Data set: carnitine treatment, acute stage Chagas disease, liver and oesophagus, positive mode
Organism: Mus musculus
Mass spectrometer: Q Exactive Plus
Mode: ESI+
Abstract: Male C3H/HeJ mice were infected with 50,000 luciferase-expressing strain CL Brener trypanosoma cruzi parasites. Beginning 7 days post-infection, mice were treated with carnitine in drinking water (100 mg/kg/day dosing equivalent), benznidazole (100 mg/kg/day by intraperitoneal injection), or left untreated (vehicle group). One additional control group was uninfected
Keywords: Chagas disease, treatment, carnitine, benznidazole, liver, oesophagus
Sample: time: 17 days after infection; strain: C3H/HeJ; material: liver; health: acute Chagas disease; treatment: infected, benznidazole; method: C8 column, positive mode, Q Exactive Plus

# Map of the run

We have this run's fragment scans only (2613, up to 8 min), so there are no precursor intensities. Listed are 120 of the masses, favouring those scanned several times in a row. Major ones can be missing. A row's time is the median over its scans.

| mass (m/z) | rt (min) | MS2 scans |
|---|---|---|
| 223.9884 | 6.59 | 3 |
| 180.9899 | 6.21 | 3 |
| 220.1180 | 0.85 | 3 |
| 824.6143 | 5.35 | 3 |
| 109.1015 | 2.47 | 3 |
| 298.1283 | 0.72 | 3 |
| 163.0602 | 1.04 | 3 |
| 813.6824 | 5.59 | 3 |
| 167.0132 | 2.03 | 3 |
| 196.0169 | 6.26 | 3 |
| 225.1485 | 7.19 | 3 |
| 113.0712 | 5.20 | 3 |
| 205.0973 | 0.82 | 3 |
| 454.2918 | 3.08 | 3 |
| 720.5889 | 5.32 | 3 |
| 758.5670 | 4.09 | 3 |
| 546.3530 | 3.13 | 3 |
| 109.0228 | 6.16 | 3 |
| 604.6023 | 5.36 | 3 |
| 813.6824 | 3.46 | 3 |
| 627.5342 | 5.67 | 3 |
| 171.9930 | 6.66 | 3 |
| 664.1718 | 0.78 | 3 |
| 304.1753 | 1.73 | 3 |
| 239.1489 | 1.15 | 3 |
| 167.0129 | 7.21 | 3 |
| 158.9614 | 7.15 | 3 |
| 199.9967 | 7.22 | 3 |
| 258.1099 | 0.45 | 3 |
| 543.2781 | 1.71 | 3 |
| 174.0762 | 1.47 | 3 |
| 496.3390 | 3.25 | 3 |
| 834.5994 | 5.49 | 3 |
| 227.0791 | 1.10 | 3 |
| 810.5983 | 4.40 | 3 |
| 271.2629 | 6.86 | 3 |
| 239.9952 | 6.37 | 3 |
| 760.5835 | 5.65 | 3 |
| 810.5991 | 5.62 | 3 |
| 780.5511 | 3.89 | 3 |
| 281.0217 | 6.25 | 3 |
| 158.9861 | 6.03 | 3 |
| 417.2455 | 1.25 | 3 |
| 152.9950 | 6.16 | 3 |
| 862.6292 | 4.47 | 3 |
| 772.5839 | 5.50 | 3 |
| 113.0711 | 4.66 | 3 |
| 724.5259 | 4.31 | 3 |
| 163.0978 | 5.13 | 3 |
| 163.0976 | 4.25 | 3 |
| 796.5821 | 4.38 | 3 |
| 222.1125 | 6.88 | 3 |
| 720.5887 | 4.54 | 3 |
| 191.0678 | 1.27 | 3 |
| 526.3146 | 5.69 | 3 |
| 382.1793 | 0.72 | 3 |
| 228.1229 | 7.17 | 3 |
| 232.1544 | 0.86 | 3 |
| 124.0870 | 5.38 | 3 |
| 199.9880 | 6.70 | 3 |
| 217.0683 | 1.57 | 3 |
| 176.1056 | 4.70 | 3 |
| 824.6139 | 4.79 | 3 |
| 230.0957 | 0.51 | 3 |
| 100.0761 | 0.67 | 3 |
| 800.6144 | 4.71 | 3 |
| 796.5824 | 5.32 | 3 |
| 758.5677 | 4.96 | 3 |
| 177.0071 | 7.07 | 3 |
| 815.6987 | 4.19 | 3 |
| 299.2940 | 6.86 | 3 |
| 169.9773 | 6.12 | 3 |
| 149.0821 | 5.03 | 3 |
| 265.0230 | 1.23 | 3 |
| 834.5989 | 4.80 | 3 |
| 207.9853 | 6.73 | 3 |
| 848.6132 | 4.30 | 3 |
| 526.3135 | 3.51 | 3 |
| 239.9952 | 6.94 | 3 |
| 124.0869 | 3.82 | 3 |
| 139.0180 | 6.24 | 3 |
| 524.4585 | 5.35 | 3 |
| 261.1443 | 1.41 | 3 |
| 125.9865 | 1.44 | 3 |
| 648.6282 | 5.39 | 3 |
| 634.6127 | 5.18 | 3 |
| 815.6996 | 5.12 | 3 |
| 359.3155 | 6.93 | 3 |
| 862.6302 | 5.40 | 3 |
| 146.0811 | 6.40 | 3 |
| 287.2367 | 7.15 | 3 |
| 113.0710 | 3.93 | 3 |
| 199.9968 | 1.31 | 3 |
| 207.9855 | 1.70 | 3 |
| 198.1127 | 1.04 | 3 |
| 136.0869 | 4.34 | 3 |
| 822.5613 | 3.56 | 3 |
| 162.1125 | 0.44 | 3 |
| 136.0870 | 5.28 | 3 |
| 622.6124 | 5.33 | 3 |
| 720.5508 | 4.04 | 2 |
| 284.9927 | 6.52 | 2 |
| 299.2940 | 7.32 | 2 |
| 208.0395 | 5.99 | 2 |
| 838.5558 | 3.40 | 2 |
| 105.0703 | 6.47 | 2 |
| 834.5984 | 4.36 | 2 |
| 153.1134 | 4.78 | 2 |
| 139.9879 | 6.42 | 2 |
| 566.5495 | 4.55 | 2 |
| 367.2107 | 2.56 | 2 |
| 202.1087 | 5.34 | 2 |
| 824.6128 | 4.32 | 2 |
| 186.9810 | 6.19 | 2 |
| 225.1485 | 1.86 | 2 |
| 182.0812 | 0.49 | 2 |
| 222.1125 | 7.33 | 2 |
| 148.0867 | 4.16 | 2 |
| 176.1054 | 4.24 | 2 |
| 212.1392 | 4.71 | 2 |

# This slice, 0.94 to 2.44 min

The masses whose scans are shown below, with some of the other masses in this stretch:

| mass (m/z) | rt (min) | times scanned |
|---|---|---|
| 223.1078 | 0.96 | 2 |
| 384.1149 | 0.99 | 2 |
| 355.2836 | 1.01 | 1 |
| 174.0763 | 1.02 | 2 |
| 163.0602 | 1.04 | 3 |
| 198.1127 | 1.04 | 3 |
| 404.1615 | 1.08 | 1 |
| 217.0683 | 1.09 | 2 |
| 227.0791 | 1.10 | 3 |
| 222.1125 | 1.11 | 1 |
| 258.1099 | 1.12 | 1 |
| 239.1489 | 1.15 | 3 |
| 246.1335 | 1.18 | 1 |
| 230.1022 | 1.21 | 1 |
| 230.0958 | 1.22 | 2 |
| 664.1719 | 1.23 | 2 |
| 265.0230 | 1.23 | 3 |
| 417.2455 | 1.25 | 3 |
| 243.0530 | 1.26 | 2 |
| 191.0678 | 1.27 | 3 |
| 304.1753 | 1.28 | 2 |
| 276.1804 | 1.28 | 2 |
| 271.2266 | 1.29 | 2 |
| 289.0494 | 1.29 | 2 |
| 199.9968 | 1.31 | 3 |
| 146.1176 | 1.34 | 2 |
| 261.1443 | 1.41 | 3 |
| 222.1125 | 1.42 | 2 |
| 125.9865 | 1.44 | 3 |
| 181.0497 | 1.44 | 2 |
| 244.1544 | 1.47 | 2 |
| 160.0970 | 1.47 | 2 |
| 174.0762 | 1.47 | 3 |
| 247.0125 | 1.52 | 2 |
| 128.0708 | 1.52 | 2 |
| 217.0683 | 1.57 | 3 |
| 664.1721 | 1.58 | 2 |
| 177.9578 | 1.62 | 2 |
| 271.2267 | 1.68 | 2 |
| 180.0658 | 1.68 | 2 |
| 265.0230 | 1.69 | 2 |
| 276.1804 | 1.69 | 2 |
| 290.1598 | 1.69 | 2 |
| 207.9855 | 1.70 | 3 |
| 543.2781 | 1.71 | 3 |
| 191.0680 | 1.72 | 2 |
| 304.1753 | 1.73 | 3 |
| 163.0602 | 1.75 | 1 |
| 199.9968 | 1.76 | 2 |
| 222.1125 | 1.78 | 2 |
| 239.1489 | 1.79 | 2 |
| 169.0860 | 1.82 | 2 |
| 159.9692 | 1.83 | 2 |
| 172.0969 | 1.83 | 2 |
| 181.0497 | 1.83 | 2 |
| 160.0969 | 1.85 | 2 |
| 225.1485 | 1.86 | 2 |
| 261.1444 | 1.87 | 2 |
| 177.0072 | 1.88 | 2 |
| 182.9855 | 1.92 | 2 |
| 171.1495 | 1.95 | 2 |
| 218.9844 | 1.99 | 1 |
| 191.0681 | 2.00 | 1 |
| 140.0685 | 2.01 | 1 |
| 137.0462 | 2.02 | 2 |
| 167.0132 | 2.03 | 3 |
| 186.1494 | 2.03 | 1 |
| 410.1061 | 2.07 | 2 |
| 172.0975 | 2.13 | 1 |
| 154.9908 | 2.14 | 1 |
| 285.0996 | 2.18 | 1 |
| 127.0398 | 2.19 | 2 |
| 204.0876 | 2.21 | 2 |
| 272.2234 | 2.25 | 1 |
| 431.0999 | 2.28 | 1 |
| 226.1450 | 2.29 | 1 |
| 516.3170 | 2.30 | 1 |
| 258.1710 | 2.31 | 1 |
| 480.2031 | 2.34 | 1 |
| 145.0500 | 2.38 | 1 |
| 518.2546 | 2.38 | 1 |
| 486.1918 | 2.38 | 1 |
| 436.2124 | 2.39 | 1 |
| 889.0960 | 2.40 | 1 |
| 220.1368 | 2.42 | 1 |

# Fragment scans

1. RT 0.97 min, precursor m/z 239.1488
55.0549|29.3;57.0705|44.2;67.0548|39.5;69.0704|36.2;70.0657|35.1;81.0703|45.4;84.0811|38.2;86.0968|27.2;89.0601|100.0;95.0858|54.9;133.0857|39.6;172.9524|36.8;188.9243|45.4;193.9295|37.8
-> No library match. Formula: undetermined. By mass alone: 89.0601 C4H9O2+, 86.0968 C5H12N+, 84.0811 C5H10N+, 70.0657 C4H8N+, 69.0704 C5H9+, 67.0548 C5H7+, 57.0705 C4H9+, 55.0549 C4H7+.

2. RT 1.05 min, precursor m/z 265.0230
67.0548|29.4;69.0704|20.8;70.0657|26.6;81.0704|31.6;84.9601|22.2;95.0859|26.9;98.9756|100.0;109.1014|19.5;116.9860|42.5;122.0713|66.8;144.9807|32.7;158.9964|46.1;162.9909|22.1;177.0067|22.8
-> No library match. Formula: undetermined. Neutral losses: C6H12O6 to 84.9601. By mass alone: 70.0657 C4H8N+.

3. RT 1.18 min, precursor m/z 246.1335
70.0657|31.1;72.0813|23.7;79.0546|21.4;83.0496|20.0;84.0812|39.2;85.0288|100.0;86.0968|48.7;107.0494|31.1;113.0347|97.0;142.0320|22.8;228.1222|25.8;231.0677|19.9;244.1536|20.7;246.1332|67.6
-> Ion formula C11H20NO5+; adduct and structure open. This ion alone may not settle the call.
Peaks:
70.0657 = C4H8N+ (loss of C7H12O5)
72.0813 = C4H10N+ (loss of C7H10O5)
79.0546 = C6H7+ (loss of C5H13NO5)
83.0496 = C5H7O+ (loss of C6H13NO4)
84.0812 = C5H10N+ (loss of C6H10O5)
85.0288 = C4H5O2+ (loss of C7H15NO3)
86.0968 = C5H12N+ (loss of C6H8O5)
107.0494 = C7H7O+
246.1332 = C11H20NO5+ (precursor)

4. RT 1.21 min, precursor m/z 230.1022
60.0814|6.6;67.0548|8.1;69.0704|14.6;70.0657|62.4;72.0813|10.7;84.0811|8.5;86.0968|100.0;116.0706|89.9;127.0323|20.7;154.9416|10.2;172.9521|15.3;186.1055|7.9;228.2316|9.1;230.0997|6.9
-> Ion formula C10H16NO5+; adduct and structure open. This ion alone may not settle the call.
Peaks:
60.0814 = C3H10N+ (loss of C7H6O5)
67.0548 = C5H7+ (loss of C5H9NO5)
69.0704 = C5H9+ (loss of C5H7NO5)
70.0657 = C4H8N+ (loss of C6H8O5)
72.0813 = C4H10N+ (loss of C6H6O5)
84.0811 = C5H10N+ (loss of C5H6O5)
86.0968 = C5H12N+ (loss of C5H4O5)
116.0706 = C5H10NO2+ (loss of C5H6O3)

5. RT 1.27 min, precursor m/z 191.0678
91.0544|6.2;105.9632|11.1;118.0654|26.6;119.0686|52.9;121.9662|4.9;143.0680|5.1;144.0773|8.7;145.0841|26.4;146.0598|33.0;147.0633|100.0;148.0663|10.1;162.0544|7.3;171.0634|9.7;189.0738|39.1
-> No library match. Formula: undetermined. By mass alone: 118.0654 C8H8N+, 91.0544 C7H7+.

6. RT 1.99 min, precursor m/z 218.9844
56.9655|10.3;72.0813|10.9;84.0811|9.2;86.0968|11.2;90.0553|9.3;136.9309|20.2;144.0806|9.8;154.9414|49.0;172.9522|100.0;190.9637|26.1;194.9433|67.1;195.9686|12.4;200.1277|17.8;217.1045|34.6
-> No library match. Formula: undetermined.

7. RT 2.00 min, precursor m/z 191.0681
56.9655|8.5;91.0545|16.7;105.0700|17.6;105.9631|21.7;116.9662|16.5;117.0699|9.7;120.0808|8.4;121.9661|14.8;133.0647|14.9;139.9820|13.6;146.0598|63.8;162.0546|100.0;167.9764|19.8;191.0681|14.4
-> Best ion formula, uncertain: C9H12NaO3+. This ion alone may not settle the call. Some main peaks are unassigned, so the spectrum may be mixed.

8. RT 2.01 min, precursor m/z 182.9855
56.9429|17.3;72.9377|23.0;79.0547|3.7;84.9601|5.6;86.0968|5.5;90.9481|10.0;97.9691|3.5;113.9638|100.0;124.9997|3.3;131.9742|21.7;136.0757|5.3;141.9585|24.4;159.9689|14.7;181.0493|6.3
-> Likely iron adduct ion: FeC5H7N2O2+.

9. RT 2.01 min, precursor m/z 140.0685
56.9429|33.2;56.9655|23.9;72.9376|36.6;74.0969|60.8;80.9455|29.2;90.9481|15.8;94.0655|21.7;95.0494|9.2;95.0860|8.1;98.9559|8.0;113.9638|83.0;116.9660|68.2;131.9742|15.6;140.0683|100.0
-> Reads as inorganic or metal-containing ion. This scan alone may not settle the call.

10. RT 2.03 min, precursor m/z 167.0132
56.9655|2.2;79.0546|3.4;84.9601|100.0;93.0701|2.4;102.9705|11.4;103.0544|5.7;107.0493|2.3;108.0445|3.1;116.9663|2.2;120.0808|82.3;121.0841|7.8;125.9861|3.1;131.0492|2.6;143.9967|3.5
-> Likely calcium adduct ion: CaC5H7N2O2+.

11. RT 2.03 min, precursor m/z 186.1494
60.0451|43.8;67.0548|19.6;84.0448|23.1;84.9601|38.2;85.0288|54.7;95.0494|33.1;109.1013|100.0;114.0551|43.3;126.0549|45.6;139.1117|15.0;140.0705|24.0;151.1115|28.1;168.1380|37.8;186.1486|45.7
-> Ion formula C10H20NO2+; adduct and structure open.
Peaks:
60.0451 = C2H6NO+ (loss of C8H14O)
67.0548 = C5H7+ (loss of C5H13NO2)
84.0448 = C4H6NO+ (loss of C6H14O)
85.0288 = C4H5O2+ (loss of C6H15N)
95.0494 = C6H7O+
109.1013 = C8H13+ (loss of C2H7NO2)
114.0551 = C5H8NO2+ (loss of C5H12)
139.1117 = C9H15O+ (loss of CH5NO)
151.1115 = C10H15O+ (loss of H2O + NH3)
168.1380 = C10H18NO+ (loss of H2O)
186.1486 = C10H20NO2+ (precursor)

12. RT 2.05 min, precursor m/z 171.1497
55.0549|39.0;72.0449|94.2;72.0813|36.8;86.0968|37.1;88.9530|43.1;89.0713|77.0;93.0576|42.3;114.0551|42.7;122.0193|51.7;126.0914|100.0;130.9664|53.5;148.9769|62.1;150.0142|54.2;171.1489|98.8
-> Likely formula C9H18N2O ([M+H]+, ion C9H19N2O+). This scan alone may not settle the call.
Peaks:
55.0549 = C4H7+ (loss of C5H12N2O)
72.0449 = C3H6NO+ (loss of C6H13N)
72.0813 = C4H10N+ (loss of C5H9NO)
86.0968 = C5H12N+ (loss of C4H7NO)
89.0713 = C3H9N2O+ (loss of C6H10)
93.0576 = C6H7N+•
126.0914 = C7H12NO+ (loss of C2H7N)
171.1489 = C9H19N2O+ (precursor)

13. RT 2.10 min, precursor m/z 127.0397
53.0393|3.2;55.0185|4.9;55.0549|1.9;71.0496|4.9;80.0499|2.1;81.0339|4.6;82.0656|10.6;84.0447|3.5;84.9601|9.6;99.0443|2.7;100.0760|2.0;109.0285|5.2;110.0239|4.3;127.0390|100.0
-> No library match. Formula: undetermined. Neutral losses: H2O to 109.0285, CO to 99.0443, CH2O2 to 81.0339, C2H2O3 to 53.0393. By mass alone: 99.0443 C5H7O2+, 81.0339 C5H5O+, 71.0496 C4H7O+, 55.0549 C4H7+, 55.0185 C3H3O+, 53.0393 C4H5+.

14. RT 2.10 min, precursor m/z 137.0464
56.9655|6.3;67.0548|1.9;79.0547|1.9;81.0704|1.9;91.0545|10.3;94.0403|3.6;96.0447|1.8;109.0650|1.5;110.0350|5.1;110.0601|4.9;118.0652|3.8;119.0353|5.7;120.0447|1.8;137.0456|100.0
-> Likely formula C5H4N4O ([M+H]+, ion C5H5N4O+).

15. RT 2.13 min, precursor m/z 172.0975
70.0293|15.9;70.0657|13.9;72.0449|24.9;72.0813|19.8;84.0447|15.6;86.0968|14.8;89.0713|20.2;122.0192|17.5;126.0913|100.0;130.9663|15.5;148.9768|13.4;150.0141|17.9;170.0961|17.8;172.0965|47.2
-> Likely formula C8H13NO3 ([M+H]+, ion C8H14NO3+). This scan alone may not settle the call.
Peaks:
70.0293 = C3H4NO+ (loss of C5H10O2)
70.0657 = C4H8N+ (loss of C4H6O3)
72.0449 = C3H6NO+ (loss of C5H8O2)
72.0813 = C4H10N+ (loss of C4H4O3)
84.0447 = C4H6NO+ (loss of C4H8O2)
86.0968 = C5H12N+ (loss of C3H2O3)
126.0913 = C7H12NO+ (loss of CH2O2)
172.0965 = C8H14NO3+ (precursor)

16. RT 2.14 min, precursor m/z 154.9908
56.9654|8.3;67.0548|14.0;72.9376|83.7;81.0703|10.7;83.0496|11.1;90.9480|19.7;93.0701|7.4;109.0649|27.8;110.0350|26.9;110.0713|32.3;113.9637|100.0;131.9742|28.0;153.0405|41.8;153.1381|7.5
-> Likely iron adduct ion: FeC4H7N2O+.

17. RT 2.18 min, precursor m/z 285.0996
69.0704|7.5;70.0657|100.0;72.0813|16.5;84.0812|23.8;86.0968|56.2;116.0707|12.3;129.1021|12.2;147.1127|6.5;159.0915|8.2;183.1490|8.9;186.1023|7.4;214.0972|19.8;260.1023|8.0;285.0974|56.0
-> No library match. Tentative formulas, best first: C12H18N2O4P+, score 0.28. By mass alone: 159.0915 C10H11N2+, 147.1127 C6H15N2O2+, 116.0707 C5H10NO2+, 86.0968 C5H12N+, 84.0812 C5H10N+, 72.0813 C4H10N+, 70.0657 C4H8N+, 69.0704 C5H9+.

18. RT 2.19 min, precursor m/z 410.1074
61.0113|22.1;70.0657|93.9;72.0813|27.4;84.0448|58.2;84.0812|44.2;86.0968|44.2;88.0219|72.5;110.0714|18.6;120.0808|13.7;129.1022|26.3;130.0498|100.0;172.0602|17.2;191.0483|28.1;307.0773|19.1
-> Likely formula C14H23N3O7S2 ([M+H]+, ion C14H24N3O7S2+).
Peaks:
61.0113 = C2H5S+
70.0657 = C4H8N+
72.0813 = C4H10N+
84.0448 = C4H6NO+
84.0812 = C5H10N+
86.0968 = C5H12N+
88.0219 = C3H6NS+
110.0714 = C5H8N3+
120.0808 = C8H10N+
129.1022 = C6H13N2O+
130.0498 = C5H8NO3+
172.0602 = C7H10NO4+
191.0483 = C6H11N2O3S+
307.0773 = C11H19N2O4S2+ (loss of C3H5NO3)
Possible structures for C14H23N3O7S2 [M+H]+ (probability):
CSCSCC(NC(=O)CCC(NC(C)=O)C(=O)O)C(=O)NCC(=O)O (in silico) 0.13
CSCSCC(NC(=O)C(CCC(=O)O)NC(C)=O)C(=O)NCC(=O)O 0.08
CSSCCC(NC(=O)CCC(NC(C)=O)C(=O)O)C(=O)NCC(=O)O (in silico) 0.03
other 0.76

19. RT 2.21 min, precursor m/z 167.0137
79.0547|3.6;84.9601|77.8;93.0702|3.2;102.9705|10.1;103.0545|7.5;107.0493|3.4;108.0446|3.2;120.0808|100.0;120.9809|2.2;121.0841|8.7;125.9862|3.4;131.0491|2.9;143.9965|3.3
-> Reads as inorganic or metal-containing ion. This scan alone may not settle the call.

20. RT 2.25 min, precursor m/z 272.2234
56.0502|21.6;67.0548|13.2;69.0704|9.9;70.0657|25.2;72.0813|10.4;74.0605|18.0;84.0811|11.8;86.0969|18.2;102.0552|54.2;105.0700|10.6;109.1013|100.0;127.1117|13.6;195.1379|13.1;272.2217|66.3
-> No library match. Formula: undetermined. By mass alone: 109.1013 C8H13+, 102.0552 C4H8NO2+, 86.0969 C5H12N+, 84.0811 C5H10N+, 74.0605 C3H8NO+, 72.0813 C4H10N+, 70.0657 C4H8N+, 69.0704 C5H9+, 67.0548 C5H7+, 56.0502 C3H6N+.

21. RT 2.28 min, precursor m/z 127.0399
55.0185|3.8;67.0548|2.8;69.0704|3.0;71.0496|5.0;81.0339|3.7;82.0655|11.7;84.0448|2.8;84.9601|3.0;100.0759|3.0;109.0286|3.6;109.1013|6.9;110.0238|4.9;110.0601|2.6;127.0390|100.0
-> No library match. Formula: undetermined. Neutral losses: H2O to 109.0286, CH2O2 to 81.0339. By mass alone: 109.0286 C6H5O2+, 81.0339 C5H5O+, 71.0496 C4H7O+, 67.0548 C5H7+, 55.0185 C3H3O+.

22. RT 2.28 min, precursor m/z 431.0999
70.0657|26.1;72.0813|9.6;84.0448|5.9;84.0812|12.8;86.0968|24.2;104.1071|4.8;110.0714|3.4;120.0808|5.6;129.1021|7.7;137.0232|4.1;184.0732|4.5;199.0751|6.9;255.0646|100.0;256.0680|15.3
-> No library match. Formula: undetermined. By mass alone: 120.0808 C8H10N+, 86.0968 C5H12N+, 84.0812 C5H10N+, 84.0448 C4H6NO+, 72.0813 C4H10N+, 70.0657 C4H8N+.

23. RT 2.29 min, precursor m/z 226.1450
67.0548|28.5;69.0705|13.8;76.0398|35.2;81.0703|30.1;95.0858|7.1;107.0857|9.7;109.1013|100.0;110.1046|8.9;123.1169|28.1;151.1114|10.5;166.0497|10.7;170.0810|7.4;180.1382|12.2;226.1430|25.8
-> Ion formula C12H20NO3+; adduct and structure open. Class: Carboxylic acids and derivatives.
Peaks:
67.0548 = C5H7+ (loss of C7H13NO3)
69.0705 = C5H9+ (loss of C7H11NO3)
76.0398 = C2H6NO2+ (loss of C10H14O)
81.0703 = C6H9+ (loss of C6H11NO3)
95.0858 = C7H11+ (loss of C5H9NO3)
107.0857 = C8H11+ (loss of C4H9NO3)
109.1013 = C8H13+ (loss of C4H7NO3)
123.1169 = C9H15+ (loss of C3H5NO3)
151.1114 = C10H15O+ (loss of C2H5NO2)
170.0810 = C8H12NO3+ (loss of C4H8)
180.1382 = C11H18NO+ (loss of CH2O2)
226.1430 = C12H20NO3+ (precursor)

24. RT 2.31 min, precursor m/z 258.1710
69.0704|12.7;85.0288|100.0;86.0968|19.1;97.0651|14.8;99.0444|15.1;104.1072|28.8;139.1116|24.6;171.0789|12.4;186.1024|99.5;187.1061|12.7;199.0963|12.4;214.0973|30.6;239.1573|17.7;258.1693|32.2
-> Lipid: CAR 6:1 (C13H23NO4, [M+H]+). The chain is known only by its carbons and double bonds.
Peaks:
69.0704 = C5H9+ (loss of C8H15NO4)
85.0288 = C4H5O2+ (loss of C9H19NO2)
86.0968 = C5H12N+ (loss of C8H12O4)
97.0651 = C6H9O+ (loss of C7H15NO3)
99.0444 = C5H7O2+ (loss of C8H17NO2)
104.1072 = C5H14NO+ (loss of C8H10O3)
139.1116 = C9H15O+ (loss of C4H9NO3)
199.0963 = C10H15O4+ (loss of C3H9N)
258.1693 = C13H24NO4+ (precursor)

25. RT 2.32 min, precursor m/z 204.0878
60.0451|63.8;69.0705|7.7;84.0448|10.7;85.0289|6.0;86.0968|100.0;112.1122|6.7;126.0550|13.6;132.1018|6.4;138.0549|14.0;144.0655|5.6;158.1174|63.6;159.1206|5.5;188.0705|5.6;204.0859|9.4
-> Best ion formula, uncertain: C8H14NO5+.
Peaks:
60.0451 = C2H6NO+ (loss of C6H8O4)
69.0705 = C5H9+ (loss of C3H5NO5)
84.0448 = C4H6NO+ (loss of C4H8O4)
85.0289 = C4H5O2+ (loss of C4H9NO3)
86.0968 = C5H12N+ (loss of C3H2O5)
126.0550 = C6H8NO2+ (loss of C2H6O3)
132.1018 = C6H14NO2+ (loss of C2O3)
138.0549 = C7H8NO2+
144.0655 = C6H10NO3+ (loss of C2H4O2)
204.0859 = C8H14NO5+ (precursor)

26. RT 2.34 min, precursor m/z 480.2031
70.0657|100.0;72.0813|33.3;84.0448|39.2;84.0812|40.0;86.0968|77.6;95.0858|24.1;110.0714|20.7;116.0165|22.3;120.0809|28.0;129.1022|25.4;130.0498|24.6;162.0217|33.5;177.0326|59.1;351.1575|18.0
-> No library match. Formula: undetermined. By mass alone: 130.0498 C5H8NO3+, 120.0809 C8H10N+, 110.0714 C5H8N3+, 95.0858 C7H11+, 86.0968 C5H12N+, 84.0812 C5H10N+, 84.0448 C4H6NO+, 72.0813 C4H10N+, 70.0657 C4H8N+.

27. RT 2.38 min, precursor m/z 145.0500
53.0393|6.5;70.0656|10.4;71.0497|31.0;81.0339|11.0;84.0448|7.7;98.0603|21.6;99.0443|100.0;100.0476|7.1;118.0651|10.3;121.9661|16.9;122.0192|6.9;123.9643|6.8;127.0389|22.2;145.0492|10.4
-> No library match. Formula: undetermined. Neutral losses: H2O to 127.0389, CH2O2 to 99.0443, CH2O2 + H2O to 81.0339, C2H2O3 to 71.0497. By mass alone: 99.0443 C5H7O2+, 84.0448 C4H6NO+, 81.0339 C5H5O+, 71.0497 C4H7O+, 53.0393 C4H5+.

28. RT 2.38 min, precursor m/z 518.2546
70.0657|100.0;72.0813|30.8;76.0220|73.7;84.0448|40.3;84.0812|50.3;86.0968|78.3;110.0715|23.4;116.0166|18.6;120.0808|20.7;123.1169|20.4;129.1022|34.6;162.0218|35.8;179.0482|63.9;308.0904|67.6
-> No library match. Formula: undetermined. By mass alone: 123.1169 C9H15+, 120.0808 C8H10N+, 110.0715 C5H8N3+, 86.0968 C5H12N+, 84.0812 C5H10N+, 84.0448 C4H6NO+, 72.0813 C4H10N+, 70.0657 C4H8N+.

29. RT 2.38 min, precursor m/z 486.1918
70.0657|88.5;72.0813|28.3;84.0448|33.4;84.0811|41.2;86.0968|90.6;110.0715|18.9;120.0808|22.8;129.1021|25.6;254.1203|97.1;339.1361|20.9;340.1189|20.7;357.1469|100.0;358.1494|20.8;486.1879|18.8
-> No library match. Formula: undetermined. By mass alone: 120.0808 C8H10N+, 110.0715 C5H8N3+, 86.0968 C5H12N+, 84.0811 C5H10N+, 84.0448 C4H6NO+, 72.0813 C4H10N+, 70.0657 C4H8N+.

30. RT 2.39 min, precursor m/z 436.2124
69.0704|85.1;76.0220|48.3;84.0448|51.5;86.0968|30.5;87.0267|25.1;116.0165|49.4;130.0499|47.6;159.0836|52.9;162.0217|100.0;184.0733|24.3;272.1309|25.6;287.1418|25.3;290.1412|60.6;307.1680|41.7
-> Likely formula C18H33N3O7S ([M+H]+, ion C18H34N3O7S+).
Peaks:
69.0704 = C5H9+
76.0220 = C2H6NS+
84.0448 = C4H6NO+
86.0968 = C5H12N+
87.0267 = C4H7S+
116.0165 = C4H6NOS+
130.0499 = C5H8NO3+
159.0836 = C8H15OS+
162.0217 = C5H8NO3S+
272.1309 = C13H22NO3S+ (loss of C5H12N2O4)
287.1418 = C13H23N2O3S+ (loss of C5H11NO4)
290.1412 = C13H24NO4S+ (loss of C5H10N2O3)
307.1680 = C13H27N2O4S+ (loss of C5H7NO3)

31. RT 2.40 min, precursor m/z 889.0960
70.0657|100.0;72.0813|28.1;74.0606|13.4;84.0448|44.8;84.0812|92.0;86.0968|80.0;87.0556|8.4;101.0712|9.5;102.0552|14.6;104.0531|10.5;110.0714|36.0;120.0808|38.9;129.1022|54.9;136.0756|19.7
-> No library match. Formula: undetermined. By mass alone: 120.0808 C8H10N+, 110.0714 C5H8N3+, 102.0552 C4H8NO2+, 101.0712 C4H9N2O+, 87.0556 C3H7N2O+, 86.0968 C5H12N+, 84.0812 C5H10N+, 84.0448 C4H6NO+, 74.0606 C3H8NO+, 72.0813 C4H10N+, 70.0657 C4H8N+.

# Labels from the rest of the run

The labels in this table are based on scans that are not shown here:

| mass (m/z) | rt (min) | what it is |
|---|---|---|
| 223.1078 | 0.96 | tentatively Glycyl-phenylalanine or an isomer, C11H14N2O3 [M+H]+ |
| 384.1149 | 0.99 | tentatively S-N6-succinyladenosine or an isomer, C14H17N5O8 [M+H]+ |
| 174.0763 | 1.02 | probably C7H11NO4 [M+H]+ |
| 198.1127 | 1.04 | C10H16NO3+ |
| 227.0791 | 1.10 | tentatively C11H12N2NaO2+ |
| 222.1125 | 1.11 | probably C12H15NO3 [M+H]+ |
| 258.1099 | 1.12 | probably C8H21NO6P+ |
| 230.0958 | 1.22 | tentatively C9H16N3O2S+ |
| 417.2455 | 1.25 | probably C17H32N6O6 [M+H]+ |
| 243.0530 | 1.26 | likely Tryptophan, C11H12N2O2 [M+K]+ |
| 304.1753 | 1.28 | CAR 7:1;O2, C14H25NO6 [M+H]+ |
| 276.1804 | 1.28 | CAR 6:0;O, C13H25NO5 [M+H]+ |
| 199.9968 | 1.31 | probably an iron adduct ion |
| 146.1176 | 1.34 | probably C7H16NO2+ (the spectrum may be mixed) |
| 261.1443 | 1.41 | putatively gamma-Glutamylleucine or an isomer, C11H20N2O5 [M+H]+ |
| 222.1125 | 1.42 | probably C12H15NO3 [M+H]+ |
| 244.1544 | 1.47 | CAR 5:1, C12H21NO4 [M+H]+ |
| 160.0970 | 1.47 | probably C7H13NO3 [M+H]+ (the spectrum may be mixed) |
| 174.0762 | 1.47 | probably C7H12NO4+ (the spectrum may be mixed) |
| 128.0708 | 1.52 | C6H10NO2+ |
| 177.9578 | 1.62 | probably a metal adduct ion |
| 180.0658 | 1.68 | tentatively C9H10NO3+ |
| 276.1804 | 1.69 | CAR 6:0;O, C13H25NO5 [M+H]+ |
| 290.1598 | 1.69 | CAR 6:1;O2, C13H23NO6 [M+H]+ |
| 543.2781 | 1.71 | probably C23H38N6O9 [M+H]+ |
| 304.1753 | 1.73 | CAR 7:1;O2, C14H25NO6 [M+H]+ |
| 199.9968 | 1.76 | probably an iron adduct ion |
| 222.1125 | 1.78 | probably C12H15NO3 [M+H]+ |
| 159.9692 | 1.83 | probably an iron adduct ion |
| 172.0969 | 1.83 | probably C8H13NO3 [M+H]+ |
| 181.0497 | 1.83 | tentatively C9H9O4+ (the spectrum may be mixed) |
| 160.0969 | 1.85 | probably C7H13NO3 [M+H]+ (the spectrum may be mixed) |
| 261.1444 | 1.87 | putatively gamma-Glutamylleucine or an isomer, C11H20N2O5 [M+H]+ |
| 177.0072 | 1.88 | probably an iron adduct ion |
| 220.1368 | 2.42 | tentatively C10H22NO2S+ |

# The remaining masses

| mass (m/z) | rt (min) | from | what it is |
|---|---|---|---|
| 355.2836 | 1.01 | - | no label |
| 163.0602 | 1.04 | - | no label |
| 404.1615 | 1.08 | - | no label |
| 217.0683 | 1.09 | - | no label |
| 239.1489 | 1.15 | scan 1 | no label |
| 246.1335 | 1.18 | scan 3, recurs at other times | probably C11H20NO5+ (perhaps background, or a peak's tail) |
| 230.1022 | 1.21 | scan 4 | probably C10H16NO5+ |
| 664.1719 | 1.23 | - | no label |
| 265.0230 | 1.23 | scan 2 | no label |
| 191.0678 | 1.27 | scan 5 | no label |
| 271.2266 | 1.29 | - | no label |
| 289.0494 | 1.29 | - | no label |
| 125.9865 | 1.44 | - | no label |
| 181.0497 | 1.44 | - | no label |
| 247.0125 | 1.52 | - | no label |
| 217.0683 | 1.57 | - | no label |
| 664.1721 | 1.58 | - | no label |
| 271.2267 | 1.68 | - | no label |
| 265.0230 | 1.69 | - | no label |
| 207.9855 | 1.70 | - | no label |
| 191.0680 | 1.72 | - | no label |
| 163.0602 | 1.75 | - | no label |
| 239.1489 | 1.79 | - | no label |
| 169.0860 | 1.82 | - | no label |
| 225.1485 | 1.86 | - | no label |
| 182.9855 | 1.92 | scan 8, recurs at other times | probably an iron adduct ion (perhaps background, or a peak's tail) |
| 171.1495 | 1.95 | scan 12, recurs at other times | probably C9H18N2O [M+H]+ (perhaps background, or a peak's tail) |
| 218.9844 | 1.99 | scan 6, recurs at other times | no label (perhaps background, or a peak's tail) |
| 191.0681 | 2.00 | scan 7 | tentatively C9H12NaO3+ (the spectrum may be mixed) |
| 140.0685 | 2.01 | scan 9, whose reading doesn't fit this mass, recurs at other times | no label (perhaps background, or a peak's tail) |
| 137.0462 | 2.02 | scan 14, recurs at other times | probably C5H4N4O [M+H]+ (perhaps background, or a peak's tail) |
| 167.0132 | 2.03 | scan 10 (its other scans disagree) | probably a calcium adduct ion |
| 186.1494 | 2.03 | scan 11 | C10H20NO2+ |
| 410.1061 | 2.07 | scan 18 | probably C14H23N3O7S2 [M+H]+ |
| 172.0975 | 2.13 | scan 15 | probably C8H13NO3 [M+H]+ |
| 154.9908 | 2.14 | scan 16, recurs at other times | probably an iron adduct ion (perhaps background, or a peak's tail) |
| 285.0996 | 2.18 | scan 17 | no label |
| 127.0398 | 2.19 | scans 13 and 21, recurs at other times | no label (perhaps background, or a peak's tail) |
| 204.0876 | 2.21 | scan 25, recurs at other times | tentatively C8H14NO5+ (perhaps background, or a peak's tail) |
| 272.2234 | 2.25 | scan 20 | no label |
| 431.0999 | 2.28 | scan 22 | no label |
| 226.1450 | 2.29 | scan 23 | C12H20NO3+ |
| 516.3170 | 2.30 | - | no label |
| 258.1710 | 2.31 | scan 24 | CAR 6:1, C13H23NO4 [M+H]+ |
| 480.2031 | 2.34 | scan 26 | no label |
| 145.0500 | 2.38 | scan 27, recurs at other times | no label (perhaps background, or a peak's tail) |
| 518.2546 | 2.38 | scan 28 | no label |
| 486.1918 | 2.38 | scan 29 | no label |
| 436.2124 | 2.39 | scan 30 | probably C18H33N3O7S [M+H]+ |
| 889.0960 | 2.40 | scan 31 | no label |